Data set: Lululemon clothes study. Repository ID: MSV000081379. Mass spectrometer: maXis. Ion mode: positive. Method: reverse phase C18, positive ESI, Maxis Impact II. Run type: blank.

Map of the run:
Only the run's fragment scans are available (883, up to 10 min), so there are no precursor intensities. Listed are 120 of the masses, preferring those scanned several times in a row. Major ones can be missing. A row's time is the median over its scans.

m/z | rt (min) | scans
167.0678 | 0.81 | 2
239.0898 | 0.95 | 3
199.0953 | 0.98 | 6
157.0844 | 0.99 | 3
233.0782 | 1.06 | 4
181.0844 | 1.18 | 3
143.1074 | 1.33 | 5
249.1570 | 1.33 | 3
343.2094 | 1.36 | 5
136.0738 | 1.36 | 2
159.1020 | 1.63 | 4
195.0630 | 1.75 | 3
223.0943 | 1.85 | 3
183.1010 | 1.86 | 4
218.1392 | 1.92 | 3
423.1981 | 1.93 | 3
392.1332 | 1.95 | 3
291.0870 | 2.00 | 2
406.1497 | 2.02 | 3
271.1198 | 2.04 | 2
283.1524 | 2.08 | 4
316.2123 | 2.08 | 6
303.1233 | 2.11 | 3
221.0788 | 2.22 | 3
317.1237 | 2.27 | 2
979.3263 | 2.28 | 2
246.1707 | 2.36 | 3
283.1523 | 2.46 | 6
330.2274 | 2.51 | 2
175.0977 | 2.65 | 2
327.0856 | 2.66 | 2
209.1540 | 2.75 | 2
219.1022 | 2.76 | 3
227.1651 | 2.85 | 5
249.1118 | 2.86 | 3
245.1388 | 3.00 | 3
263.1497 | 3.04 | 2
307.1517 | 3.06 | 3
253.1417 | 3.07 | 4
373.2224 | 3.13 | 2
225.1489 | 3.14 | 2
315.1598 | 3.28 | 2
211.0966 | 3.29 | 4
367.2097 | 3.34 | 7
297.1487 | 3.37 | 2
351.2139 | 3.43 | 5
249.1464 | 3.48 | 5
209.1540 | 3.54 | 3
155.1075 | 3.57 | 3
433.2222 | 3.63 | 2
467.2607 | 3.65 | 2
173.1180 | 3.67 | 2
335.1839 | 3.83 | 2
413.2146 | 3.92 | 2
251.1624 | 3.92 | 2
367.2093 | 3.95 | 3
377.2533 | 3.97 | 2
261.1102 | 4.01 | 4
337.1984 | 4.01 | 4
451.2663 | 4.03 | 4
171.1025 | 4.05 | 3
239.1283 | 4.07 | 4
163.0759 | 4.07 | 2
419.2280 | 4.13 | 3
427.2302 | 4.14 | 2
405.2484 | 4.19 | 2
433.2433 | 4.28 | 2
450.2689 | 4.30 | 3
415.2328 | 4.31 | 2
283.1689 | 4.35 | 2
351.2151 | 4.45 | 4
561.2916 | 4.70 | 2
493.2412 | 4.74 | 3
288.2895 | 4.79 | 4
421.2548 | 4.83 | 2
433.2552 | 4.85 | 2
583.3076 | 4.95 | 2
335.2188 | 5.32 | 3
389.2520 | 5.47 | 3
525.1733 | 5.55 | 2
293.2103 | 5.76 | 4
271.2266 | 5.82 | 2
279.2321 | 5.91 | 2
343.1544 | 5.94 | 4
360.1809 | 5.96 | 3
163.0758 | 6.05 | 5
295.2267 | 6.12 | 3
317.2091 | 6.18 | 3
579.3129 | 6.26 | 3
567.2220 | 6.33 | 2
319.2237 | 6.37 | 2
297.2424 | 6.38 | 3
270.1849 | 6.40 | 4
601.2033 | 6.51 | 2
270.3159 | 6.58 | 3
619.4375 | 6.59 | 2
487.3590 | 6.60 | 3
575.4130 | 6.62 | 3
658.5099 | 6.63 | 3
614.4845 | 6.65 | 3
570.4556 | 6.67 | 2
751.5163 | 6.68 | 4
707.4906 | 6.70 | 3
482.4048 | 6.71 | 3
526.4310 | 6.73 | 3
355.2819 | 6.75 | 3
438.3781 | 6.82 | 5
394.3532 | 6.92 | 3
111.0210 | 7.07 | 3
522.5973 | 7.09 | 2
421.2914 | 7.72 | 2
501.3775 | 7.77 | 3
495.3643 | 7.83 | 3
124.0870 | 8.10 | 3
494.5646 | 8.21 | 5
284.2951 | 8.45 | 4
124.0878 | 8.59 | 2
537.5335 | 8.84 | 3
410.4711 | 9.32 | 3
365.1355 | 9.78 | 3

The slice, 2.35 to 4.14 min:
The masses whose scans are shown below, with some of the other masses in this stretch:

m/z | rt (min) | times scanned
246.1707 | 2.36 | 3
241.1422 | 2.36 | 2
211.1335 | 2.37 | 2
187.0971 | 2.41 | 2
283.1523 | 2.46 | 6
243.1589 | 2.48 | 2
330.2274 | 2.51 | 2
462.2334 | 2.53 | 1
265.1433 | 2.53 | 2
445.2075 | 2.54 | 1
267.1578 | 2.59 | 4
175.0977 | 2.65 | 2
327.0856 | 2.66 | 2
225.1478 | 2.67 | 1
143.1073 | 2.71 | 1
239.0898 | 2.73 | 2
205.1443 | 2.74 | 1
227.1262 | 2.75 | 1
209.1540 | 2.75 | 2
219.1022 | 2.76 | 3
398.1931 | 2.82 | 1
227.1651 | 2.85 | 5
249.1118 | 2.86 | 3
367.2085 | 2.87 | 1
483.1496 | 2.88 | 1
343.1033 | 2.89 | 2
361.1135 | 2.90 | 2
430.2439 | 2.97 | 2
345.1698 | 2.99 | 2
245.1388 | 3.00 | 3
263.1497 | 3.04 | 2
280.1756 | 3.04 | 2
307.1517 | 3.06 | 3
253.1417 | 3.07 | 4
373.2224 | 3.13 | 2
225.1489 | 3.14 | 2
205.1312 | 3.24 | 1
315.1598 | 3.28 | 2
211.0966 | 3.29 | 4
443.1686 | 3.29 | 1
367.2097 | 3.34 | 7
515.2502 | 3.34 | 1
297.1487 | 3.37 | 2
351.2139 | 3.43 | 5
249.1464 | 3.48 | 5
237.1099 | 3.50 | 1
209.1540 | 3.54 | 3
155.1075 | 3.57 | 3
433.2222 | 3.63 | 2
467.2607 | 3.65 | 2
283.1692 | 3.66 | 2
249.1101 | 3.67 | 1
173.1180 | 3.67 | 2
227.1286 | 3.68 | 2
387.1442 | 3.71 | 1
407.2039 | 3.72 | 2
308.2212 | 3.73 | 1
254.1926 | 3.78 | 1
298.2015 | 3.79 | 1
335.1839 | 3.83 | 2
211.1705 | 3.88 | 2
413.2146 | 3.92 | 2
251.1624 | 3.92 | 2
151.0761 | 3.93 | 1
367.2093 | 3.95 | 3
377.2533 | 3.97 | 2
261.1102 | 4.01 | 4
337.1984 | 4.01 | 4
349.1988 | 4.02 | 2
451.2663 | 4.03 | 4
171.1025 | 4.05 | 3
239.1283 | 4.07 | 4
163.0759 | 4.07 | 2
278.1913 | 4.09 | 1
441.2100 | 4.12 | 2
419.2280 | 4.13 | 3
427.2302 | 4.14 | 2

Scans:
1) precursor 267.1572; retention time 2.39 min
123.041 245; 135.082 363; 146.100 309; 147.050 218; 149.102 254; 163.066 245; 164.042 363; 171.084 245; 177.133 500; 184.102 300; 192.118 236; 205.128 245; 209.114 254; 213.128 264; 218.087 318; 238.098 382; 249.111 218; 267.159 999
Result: Tentative composition C15H23O4+. This scan alone may not settle the call. Some main peaks are unassigned, so the spectrum may be mixed.

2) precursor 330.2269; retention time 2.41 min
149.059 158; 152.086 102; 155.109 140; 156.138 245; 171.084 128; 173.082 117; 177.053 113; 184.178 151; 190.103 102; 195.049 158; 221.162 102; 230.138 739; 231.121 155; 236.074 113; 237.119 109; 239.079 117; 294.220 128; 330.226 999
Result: Tentative composition C17H32NO5+. This scan alone may not settle the call.

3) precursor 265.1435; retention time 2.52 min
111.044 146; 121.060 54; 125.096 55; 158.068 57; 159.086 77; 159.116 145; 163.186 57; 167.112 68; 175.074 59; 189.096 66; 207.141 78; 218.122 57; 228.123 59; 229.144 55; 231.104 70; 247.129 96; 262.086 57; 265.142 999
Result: Composition C15H21O4+; not identified further.

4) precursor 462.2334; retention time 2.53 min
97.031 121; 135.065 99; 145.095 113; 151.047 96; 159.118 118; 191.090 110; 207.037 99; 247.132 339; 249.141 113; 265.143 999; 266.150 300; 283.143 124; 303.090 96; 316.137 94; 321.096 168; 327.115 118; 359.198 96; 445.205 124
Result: Tentative composition C21H36NO10+. This scan alone may not settle the call. (p = 0.80).
Peak formulas, by exact mass:
- m/z 135.065 C5H11O4+
- m/z 159.118 C12H15+
- m/z 191.090 C8H15O5+
- m/z 247.132 C15H19O3+
- m/z 265.143 C15H21O4+
- m/z 316.137 C14H22NO7+
- m/z 445.205 C21H33O10+ loss of NH3

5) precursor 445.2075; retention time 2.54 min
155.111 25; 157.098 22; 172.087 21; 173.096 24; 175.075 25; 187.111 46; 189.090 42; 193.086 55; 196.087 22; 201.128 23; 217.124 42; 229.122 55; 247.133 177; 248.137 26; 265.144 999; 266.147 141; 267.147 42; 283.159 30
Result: Level 3: C21H32O10 | [M+H]+ | CC(C=CC1(O)C2(C)COC1(C)CC(OC1OC(CO)C(O)C(O)C1O)C2)=CC(=O)O or isomer. Class: Lipids and lipid-like molecules / Prenol lipids.
Peak formulas, by exact mass:
- m/z 187.111 C13H15O+
- m/z 193.086 C11H13O3+
- m/z 217.124 C14H17O2+
- m/z 229.122 C15H17O2+
- m/z 247.133 C15H19O3+
- m/z 265.144 C15H21O4+

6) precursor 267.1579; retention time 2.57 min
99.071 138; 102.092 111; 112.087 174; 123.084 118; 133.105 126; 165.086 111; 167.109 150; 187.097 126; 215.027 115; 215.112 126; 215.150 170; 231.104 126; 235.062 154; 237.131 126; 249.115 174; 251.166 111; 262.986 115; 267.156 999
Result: Tentative composition C15H23O4+. This scan alone may not settle the call. Some main peaks are unassigned, so the spectrum may be mixed.

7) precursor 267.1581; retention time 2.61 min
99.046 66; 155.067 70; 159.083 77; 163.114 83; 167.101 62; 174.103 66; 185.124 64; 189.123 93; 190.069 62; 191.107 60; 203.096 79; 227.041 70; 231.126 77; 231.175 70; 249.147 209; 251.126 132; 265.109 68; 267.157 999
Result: [M+H]+ of C15H22O4; best candidate, uncertain: CC1=COC2OC3(C)CCC4C(C)CCC1C24OO3.

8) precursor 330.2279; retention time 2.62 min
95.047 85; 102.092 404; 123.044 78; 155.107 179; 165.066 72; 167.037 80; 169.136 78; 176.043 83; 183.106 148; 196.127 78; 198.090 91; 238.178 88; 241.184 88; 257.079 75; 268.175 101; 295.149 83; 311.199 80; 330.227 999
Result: Composition C17H32NO5+; not identified further. This scan alone may not settle the call.

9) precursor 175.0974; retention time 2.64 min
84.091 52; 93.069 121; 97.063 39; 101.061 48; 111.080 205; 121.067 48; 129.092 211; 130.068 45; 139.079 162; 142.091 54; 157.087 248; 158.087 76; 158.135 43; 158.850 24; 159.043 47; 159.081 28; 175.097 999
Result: Ion C8H15O4+, likely [M+H]+ of C8H14O4; structure open. (p = 0.76).
Peak formulas, by exact mass:
- m/z 93.069 C7H9+
- m/z 97.063 C6H9O+ loss of C2H6O3
- m/z 101.061 C5H9O2+ loss of C3H6O2
- m/z 111.080 C7H11O+ loss of CH2O2 + H2O
- m/z 121.067 C8H9O+ loss of 3 H2O
- m/z 129.092 C7H13O2+ loss of CH2O2
- m/z 157.087 C8H13O3+ loss of H2O
- m/z 175.097 precursor

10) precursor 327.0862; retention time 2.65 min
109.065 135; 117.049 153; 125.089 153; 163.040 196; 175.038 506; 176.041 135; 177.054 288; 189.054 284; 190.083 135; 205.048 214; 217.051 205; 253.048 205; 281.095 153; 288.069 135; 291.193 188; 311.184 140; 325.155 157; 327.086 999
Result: Tentative composition C18H15O6+.

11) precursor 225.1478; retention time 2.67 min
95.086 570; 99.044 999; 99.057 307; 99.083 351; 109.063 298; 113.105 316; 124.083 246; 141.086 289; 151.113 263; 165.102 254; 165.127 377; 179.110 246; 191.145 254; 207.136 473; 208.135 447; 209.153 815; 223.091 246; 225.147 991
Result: Composition C13H21O3+; not identified further.

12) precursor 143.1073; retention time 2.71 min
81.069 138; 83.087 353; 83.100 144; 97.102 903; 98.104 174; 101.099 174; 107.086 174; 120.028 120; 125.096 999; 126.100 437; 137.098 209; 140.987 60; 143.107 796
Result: Ion C8H15O2+, likely [M+H]+ of C8H14O2; structure open. (p = 0.95). Likely class: Lactones.
Peak formulas, by exact mass:
- m/z 81.069 C6H9+ loss of C2H6O2
- m/z 83.087 C6H11+ loss of C2H4O2
- m/z 97.102 C7H13+ loss of CH2O2
- m/z 107.086 C8H11+ loss of 2 H2O
- m/z 125.096 C8H13O+ loss of H2O
- m/z 143.107 precursor
Candidates for C8H14O2 [M+H]+, with the chance of each:
- 0.20 CCCC1CCCC(=O)O1
- 0.12 gamma-Octanolactone, CCCCC1CCC(=O)O1
- 0.68 something else

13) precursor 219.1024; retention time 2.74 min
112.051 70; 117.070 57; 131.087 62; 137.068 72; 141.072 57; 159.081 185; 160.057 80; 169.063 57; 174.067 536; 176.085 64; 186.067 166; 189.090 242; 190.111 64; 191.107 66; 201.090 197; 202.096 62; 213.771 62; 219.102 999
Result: Composition C13H15O3+; not identified further. (p = 0.94).
Peak formulas, by exact mass:
- m/z 117.070 C9H9+
- m/z 131.087 C10H11+ loss of C3H4O3
- m/z 159.081 C11H11O+ loss of C2H4O2
- m/z 169.063 C12H9O+
- m/z 189.090 C12H13O2+ loss of CH2O
- m/z 191.107 C12H15O2+ loss of CO
- m/z 201.090 C13H13O2+ loss of H2O
- m/z 219.102 precursor

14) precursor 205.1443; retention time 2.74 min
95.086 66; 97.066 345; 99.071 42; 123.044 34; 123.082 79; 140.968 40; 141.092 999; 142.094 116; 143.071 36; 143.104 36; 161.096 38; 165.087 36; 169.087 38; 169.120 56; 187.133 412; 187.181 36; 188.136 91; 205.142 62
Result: Ion C10H21O4+, likely [M+H]+ of C10H20O4; structure open. (p = 0.92).
Peak formulas, by exact mass:
- m/z 95.086 C7H11+
- m/z 97.066 C6H9O+
- m/z 123.082 C8H11O+
- m/z 141.092 C8H13O2+
- m/z 169.120 C10H17O2+ loss of 2 H2O
- m/z 187.133 C10H19O3+ loss of H2O
- m/z 205.142 precursor

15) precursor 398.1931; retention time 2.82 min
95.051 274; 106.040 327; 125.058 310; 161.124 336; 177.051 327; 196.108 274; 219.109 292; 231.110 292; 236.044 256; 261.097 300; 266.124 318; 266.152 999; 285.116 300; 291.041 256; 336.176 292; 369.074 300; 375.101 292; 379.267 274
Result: Precursor loses C5H8O4 to 266.152. Low-mass fragments fit 95.051 C6H7O+. No formula scored well. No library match.

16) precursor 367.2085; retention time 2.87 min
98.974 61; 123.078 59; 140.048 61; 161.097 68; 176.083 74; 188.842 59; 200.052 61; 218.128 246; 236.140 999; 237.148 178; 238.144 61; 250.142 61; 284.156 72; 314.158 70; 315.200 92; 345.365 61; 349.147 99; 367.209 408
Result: No formula scored well. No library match.

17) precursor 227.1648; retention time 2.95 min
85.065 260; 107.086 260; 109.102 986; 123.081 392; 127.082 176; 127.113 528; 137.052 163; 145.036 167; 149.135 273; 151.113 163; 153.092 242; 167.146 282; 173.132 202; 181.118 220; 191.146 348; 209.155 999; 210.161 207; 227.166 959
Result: Composition C13H23O3+; not identified further. (p = 0.98).
Peak formulas, by exact mass:
- m/z 85.065 C5H9O+
- m/z 107.086 C8H11+
- m/z 109.102 C8H13+
- m/z 123.081 C8H11O+
- m/z 127.113 C8H15O+
- m/z 151.113 C10H15O+ loss of C3H8O2
- m/z 153.092 C9H13O2+ loss of C4H10O
- m/z 173.132 C13H17+ loss of 3 H2O
- m/z 209.155 C13H21O2+ loss of H2O
- m/z 227.166 precursor

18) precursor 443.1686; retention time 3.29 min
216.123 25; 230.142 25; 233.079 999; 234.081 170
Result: Composition C22H28NaO8+; not identified further. (p = 0.97)

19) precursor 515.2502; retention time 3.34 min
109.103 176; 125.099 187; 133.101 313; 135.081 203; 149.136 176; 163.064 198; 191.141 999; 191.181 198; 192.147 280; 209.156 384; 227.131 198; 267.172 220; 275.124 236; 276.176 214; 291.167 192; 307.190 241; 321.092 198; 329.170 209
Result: Precursor loses C12H20O10 to 191.141. Low-mass fragments fit 109.103 C8H13+. No formula scored well. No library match.

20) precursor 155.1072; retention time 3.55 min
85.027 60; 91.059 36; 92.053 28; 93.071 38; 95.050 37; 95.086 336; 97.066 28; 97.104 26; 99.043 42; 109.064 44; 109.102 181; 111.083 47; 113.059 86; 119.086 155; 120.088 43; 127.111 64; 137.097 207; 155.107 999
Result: Composition C9H15O2+; not identified further. (p = 1.00).
Peak formulas, by exact mass:
- m/z 85.027 C4H5O2+ loss of C5H10
- m/z 93.071 C7H9+ loss of C2H6O2
- m/z 95.050 C6H7O+ loss of C3H8O
- m/z 95.086 C7H11+ loss of C2H4O2
- m/z 97.066 C6H9O+ loss of C3H6O
- m/z 99.043 C5H7O2+ loss of C4H8
- m/z 109.064 C7H9O+ loss of C2H6O
- m/z 109.102 C8H13+ loss of CH2O2
- m/z 113.059 C6H9O2+ loss of C3H6
- m/z 119.086 C9H11+ loss of 2 H2O
- m/z 127.111 C8H15O+ loss of CO
- m/z 137.097 C9H13O+ loss of H2O
- m/z 155.107 precursor

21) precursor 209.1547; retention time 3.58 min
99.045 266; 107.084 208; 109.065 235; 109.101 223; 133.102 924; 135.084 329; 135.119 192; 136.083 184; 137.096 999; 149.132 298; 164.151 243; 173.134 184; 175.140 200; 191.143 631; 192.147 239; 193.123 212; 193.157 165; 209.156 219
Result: Composition C13H21O2+; not identified further. (p = 1.00).
Peak formulas, by exact mass:
- m/z 99.045 C5H7O2+
- m/z 107.084 C8H11+
- m/z 109.065 C7H9O+
- m/z 109.101 C8H13+
- m/z 133.102 C10H13+ loss of C3H8O2
- m/z 135.119 C10H15+ loss of C3H6O2
- m/z 137.096 C9H13O+ loss of C4H8O
- m/z 149.132 C11H17+ loss of C2H4O2
- m/z 173.134 C13H17+ loss of 2 H2O
- m/z 191.143 C13H19O+ loss of H2O
- m/z 193.123 C12H17O2+ loss of CH4

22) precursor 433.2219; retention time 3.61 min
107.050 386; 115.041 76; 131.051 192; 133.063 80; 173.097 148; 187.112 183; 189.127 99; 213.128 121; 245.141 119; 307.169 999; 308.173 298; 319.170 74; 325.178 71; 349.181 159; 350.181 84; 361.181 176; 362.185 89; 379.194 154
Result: Ion C24H33O7+, likely [M+H]+ of C24H32O7; structure open. (p = 0.95).
Peak formulas, by exact mass:
- m/z 107.050 C7H7O+
- m/z 131.051 C9H7O+
- m/z 173.097 C12H13O+
- m/z 187.112 C13H15O+
- m/z 189.127 C13H17O+
- m/z 213.128 C15H17O+
- m/z 245.141 C12H21O5+
- m/z 307.169 C21H23O2+
- m/z 319.170 C22H23O2+
- m/z 325.178 C21H25O3+
- m/z 349.181 C23H25O3+
- m/z 361.181 C24H25O3+
- m/z 379.194 C24H27O4+ loss of 3 H2O

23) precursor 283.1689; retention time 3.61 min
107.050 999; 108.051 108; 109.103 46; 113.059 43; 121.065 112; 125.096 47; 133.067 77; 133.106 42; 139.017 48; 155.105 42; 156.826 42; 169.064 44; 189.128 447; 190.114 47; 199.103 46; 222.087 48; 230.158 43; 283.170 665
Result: Composition C19H23O2+; not identified further. (p = 1.00).
Peak formulas, by exact mass:
- m/z 107.050 C7H7O+
- m/z 109.103 C8H13+
- m/z 113.059 C6H9O2+
- m/z 121.065 C8H9O+
- m/z 125.096 C8H13O+
- m/z 169.064 C12H9O+
- m/z 189.128 C13H17O+ loss of C6H6O
- m/z 283.170 precursor
Candidates for C19H24O3 [M+H-H2O]+, with the chance of each:
- 0.10 Centrolobol, Oc1ccc(CCCCC(O)CCc2ccc(O)cc2)cc1
- 0.90 something else

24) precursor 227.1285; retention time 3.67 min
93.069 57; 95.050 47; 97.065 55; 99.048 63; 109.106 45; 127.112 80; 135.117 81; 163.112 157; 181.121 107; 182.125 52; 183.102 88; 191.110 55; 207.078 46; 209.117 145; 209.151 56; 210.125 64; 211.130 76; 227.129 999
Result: Composition C12H19O4+; not identified further. (p = 0.95).
Peak formulas, by exact mass:
- m/z 93.069 C7H9+
- m/z 95.050 C6H7O+
- m/z 97.065 C6H9O+
- m/z 127.112 C8H15O+
- m/z 135.117 C10H15+ loss of C2H4O4
- m/z 163.112 C11H15O+ loss of CH2O2 + H2O
- m/z 181.121 C11H17O2+ loss of CH2O2
- m/z 183.102 C10H15O3+ loss of C2H4O
- m/z 209.117 C12H17O3+ loss of H2O
- m/z 227.129 precursor

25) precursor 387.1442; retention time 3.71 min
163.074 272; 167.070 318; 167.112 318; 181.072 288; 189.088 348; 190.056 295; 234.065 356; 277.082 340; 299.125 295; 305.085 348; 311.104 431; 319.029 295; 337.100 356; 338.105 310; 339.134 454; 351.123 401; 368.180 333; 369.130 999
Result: Tentative composition C21H23O7+. This scan alone may not settle the call. Some main peaks are unassigned, so the spectrum may be mixed.

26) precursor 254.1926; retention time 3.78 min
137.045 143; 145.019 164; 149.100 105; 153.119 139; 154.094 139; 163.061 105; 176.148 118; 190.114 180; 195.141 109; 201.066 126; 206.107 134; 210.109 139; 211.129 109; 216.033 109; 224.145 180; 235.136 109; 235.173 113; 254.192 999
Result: Tentative composition C18H24N+. This scan alone may not settle the call. Some main peaks are unassigned, so the spectrum may be mixed.

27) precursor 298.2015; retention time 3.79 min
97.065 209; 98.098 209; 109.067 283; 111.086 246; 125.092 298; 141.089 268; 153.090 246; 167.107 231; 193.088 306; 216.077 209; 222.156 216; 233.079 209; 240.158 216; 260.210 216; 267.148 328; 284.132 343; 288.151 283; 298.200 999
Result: Tentative composition C16H28NO4+. This scan alone may not settle the call. Some main peaks are unassigned, so the spectrum may be mixed.

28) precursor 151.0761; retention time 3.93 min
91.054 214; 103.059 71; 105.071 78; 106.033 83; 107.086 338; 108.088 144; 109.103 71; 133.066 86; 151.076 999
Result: Ion C9H11O2+, likely [M+H]+ of C9H10O2; structure open. (p = 0.95). Likely class: Benzene and substituted derivatives.
Peak formulas, by exact mass:
- m/z 91.054 C7H7+ loss of C2H4O2
- m/z 105.071 C8H9+ loss of CH2O2
- m/z 107.086 C8H11+ loss of CO2
- m/z 133.066 C9H9O+ loss of H2O
- m/z 151.076 precursor
Candidates for C9H10O2 [M+H]+, with the chance of each:
- 0.10 3,4-Dimethylbenzoic acid, Cc1ccc(C(=O)O)cc1C
- 0.05 3,5-dimethylbenzoic acid, Cc1cc(C)cc(C(=O)O)c1
- 0.85 something else

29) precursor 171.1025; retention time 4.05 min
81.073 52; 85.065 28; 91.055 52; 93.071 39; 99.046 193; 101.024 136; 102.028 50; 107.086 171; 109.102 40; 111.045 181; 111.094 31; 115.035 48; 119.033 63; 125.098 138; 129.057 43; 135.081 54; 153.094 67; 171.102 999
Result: Ion C9H15O3+, likely [M+H]+ of C9H14O3; structure open. (p = 0.91).
Peak formulas, by exact mass:
- m/z 85.065 C5H9O+ loss of C4H6O2
- m/z 91.055 C7H7+
- m/z 93.071 C7H9+ loss of C2H6O3
- m/z 99.046 C5H7O2+ loss of C4H8O
- m/z 101.024 C4H5O3+ loss of C5H10
- m/z 107.086 C8H11+ loss of CH2O2 + H2O
- m/z 109.102 C8H13+ loss of CH2O3
- m/z 111.045 C6H7O2+ loss of C3H8O
- m/z 125.098 C8H13O+ loss of CH2O2
- m/z 129.057 C6H9O3+ loss of C3H6
- m/z 135.081 C9H11O+ loss of 2 H2O
- m/z 171.102 precursor

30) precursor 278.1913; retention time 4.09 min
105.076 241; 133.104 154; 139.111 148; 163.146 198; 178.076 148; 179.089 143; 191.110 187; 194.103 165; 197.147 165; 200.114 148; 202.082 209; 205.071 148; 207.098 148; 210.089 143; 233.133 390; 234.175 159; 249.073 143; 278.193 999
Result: Tentative composition C20H24N+. This scan alone may not settle the call. Some main peaks are unassigned, so the spectrum may be mixed.

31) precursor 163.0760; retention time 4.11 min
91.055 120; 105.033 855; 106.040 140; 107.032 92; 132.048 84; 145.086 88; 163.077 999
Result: Composition C10H11O2+; not identified further. May be an in-source fragment. (p = 1.00).
Peak formulas, by exact mass:
- m/z 91.055 C7H7+ loss of C3H4O2
- m/z 105.033 C7H5O+ loss of C3H6O
- m/z 163.077 precursor

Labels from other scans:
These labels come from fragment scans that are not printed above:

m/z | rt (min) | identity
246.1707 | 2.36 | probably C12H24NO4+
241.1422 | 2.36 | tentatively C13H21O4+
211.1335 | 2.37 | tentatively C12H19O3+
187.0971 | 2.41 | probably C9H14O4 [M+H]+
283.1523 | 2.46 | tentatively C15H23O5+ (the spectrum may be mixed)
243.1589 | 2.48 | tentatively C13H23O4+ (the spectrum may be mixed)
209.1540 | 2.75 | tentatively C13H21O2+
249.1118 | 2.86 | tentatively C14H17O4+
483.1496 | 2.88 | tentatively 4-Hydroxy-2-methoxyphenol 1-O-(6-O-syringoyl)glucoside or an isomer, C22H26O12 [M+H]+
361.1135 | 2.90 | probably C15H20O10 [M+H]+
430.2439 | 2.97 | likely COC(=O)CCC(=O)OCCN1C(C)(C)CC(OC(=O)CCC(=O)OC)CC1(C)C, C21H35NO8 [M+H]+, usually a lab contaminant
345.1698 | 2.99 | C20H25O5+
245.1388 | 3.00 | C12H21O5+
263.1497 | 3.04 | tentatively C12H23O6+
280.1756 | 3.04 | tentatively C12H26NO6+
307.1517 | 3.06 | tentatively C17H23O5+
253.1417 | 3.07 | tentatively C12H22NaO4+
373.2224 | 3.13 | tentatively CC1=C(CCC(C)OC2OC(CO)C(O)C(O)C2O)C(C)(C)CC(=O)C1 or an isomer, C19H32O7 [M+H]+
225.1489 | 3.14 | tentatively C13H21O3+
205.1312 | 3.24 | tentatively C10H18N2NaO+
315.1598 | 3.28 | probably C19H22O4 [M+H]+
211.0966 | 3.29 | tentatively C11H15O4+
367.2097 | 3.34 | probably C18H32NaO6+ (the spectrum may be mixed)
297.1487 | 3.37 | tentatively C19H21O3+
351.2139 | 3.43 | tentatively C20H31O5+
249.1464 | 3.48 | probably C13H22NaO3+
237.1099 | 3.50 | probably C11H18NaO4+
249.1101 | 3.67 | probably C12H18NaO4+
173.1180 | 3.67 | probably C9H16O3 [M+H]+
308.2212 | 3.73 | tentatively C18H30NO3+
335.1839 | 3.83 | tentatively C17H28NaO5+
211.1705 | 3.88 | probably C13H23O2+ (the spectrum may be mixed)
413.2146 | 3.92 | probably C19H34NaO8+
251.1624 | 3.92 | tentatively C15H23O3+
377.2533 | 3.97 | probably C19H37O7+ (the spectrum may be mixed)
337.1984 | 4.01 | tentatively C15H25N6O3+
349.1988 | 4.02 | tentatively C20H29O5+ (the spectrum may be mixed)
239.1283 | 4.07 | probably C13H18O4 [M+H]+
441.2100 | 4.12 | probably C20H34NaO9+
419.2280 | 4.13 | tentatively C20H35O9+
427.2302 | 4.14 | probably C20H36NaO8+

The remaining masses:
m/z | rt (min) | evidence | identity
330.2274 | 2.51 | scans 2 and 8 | tentatively C17H32NO5+
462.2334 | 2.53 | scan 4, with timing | probably [M+NH4]+ of the molecule that gives 445.2075 (C21H32O10)
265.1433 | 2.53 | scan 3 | probably C15H21O4+
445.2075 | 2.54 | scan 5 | tentatively CC(C=CC1(O)C2(C)COC1(C)CC(OC1OC(CO)C(O)C(O)C1O)C2)=CC(=O)O or an isomer, C21H32O10 [M+H]+
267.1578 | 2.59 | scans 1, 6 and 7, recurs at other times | tentatively CC1=COC2OC3(C)CCC4C(C)CCC1C24OO3, C15H22O4 [M+H]+ (perhaps background, or a peak's tail)
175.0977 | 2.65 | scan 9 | probably C8H14O4 [M+H]+
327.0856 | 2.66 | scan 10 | tentatively C18H15O6+
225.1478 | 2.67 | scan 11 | probably C13H21O3+
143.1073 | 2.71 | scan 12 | probably C8H14O2 [M+H]+
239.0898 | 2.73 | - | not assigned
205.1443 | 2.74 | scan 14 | probably C10H20O4 [M+H]+
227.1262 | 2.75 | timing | probably [M+Na]+ of the molecule that gives 205.1443 (C10H20O4)
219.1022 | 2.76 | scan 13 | C13H15O3+
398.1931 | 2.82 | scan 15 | not assigned
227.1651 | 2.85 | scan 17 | C13H23O3+
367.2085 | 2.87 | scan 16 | not assigned
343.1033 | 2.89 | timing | probably [M+H-H2O]+ of the molecule that gives 361.1135 (C15H20O10)
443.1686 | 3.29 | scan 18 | C22H28NaO8+
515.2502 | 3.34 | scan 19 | not assigned
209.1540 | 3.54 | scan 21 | C13H21O2+
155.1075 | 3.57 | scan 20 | C9H15O2+
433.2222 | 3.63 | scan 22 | probably C24H32O7 [M+H]+
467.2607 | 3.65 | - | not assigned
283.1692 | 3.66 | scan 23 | C19H23O2+
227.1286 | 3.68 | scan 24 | C12H19O4+
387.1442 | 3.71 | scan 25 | tentatively C21H23O7+ (the spectrum may be mixed)
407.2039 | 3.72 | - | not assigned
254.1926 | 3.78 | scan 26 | tentatively C18H24N+ (the spectrum may be mixed)
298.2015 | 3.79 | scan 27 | tentatively C16H28NO4+ (the spectrum may be mixed)
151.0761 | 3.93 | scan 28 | probably C9H10O2 [M+H]+
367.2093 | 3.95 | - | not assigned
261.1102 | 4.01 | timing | probably [M+Na]+ of the molecule that gives 239.1283 (C13H18O4)
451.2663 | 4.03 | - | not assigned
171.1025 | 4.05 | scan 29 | probably C9H14O3 [M+H]+
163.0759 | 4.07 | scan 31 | C10H11O2+
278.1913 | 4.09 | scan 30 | tentatively C20H24N+ (the spectrum may be mixed)

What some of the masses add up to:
- At 2.54 min, 2 masses probably come from one molecule, tentatively CC(C=CC1(O)C2(C)COC1(C)CC(OC1OC(CO)C(O)C(O)C1O)C2)=CC(=O)O or an isomer (C21H32O10): 445.2075 [M+H]+ and 462.2334 [M+NH4]+.
- At 2.74 min, 2 masses probably come from one molecule, C10H20O4: 205.1443 [M+H]+ and 227.1262 [M+Na]+.
- At 2.90 min, 2 masses probably come from one molecule, C15H20O10: 361.1135 [M+H]+ and 343.1033 [M+H-H2O]+.
- At 4.07 min, 2 masses probably come from one molecule, C13H18O4: 239.1283 [M+H]+ and 261.1102 [M+Na]+.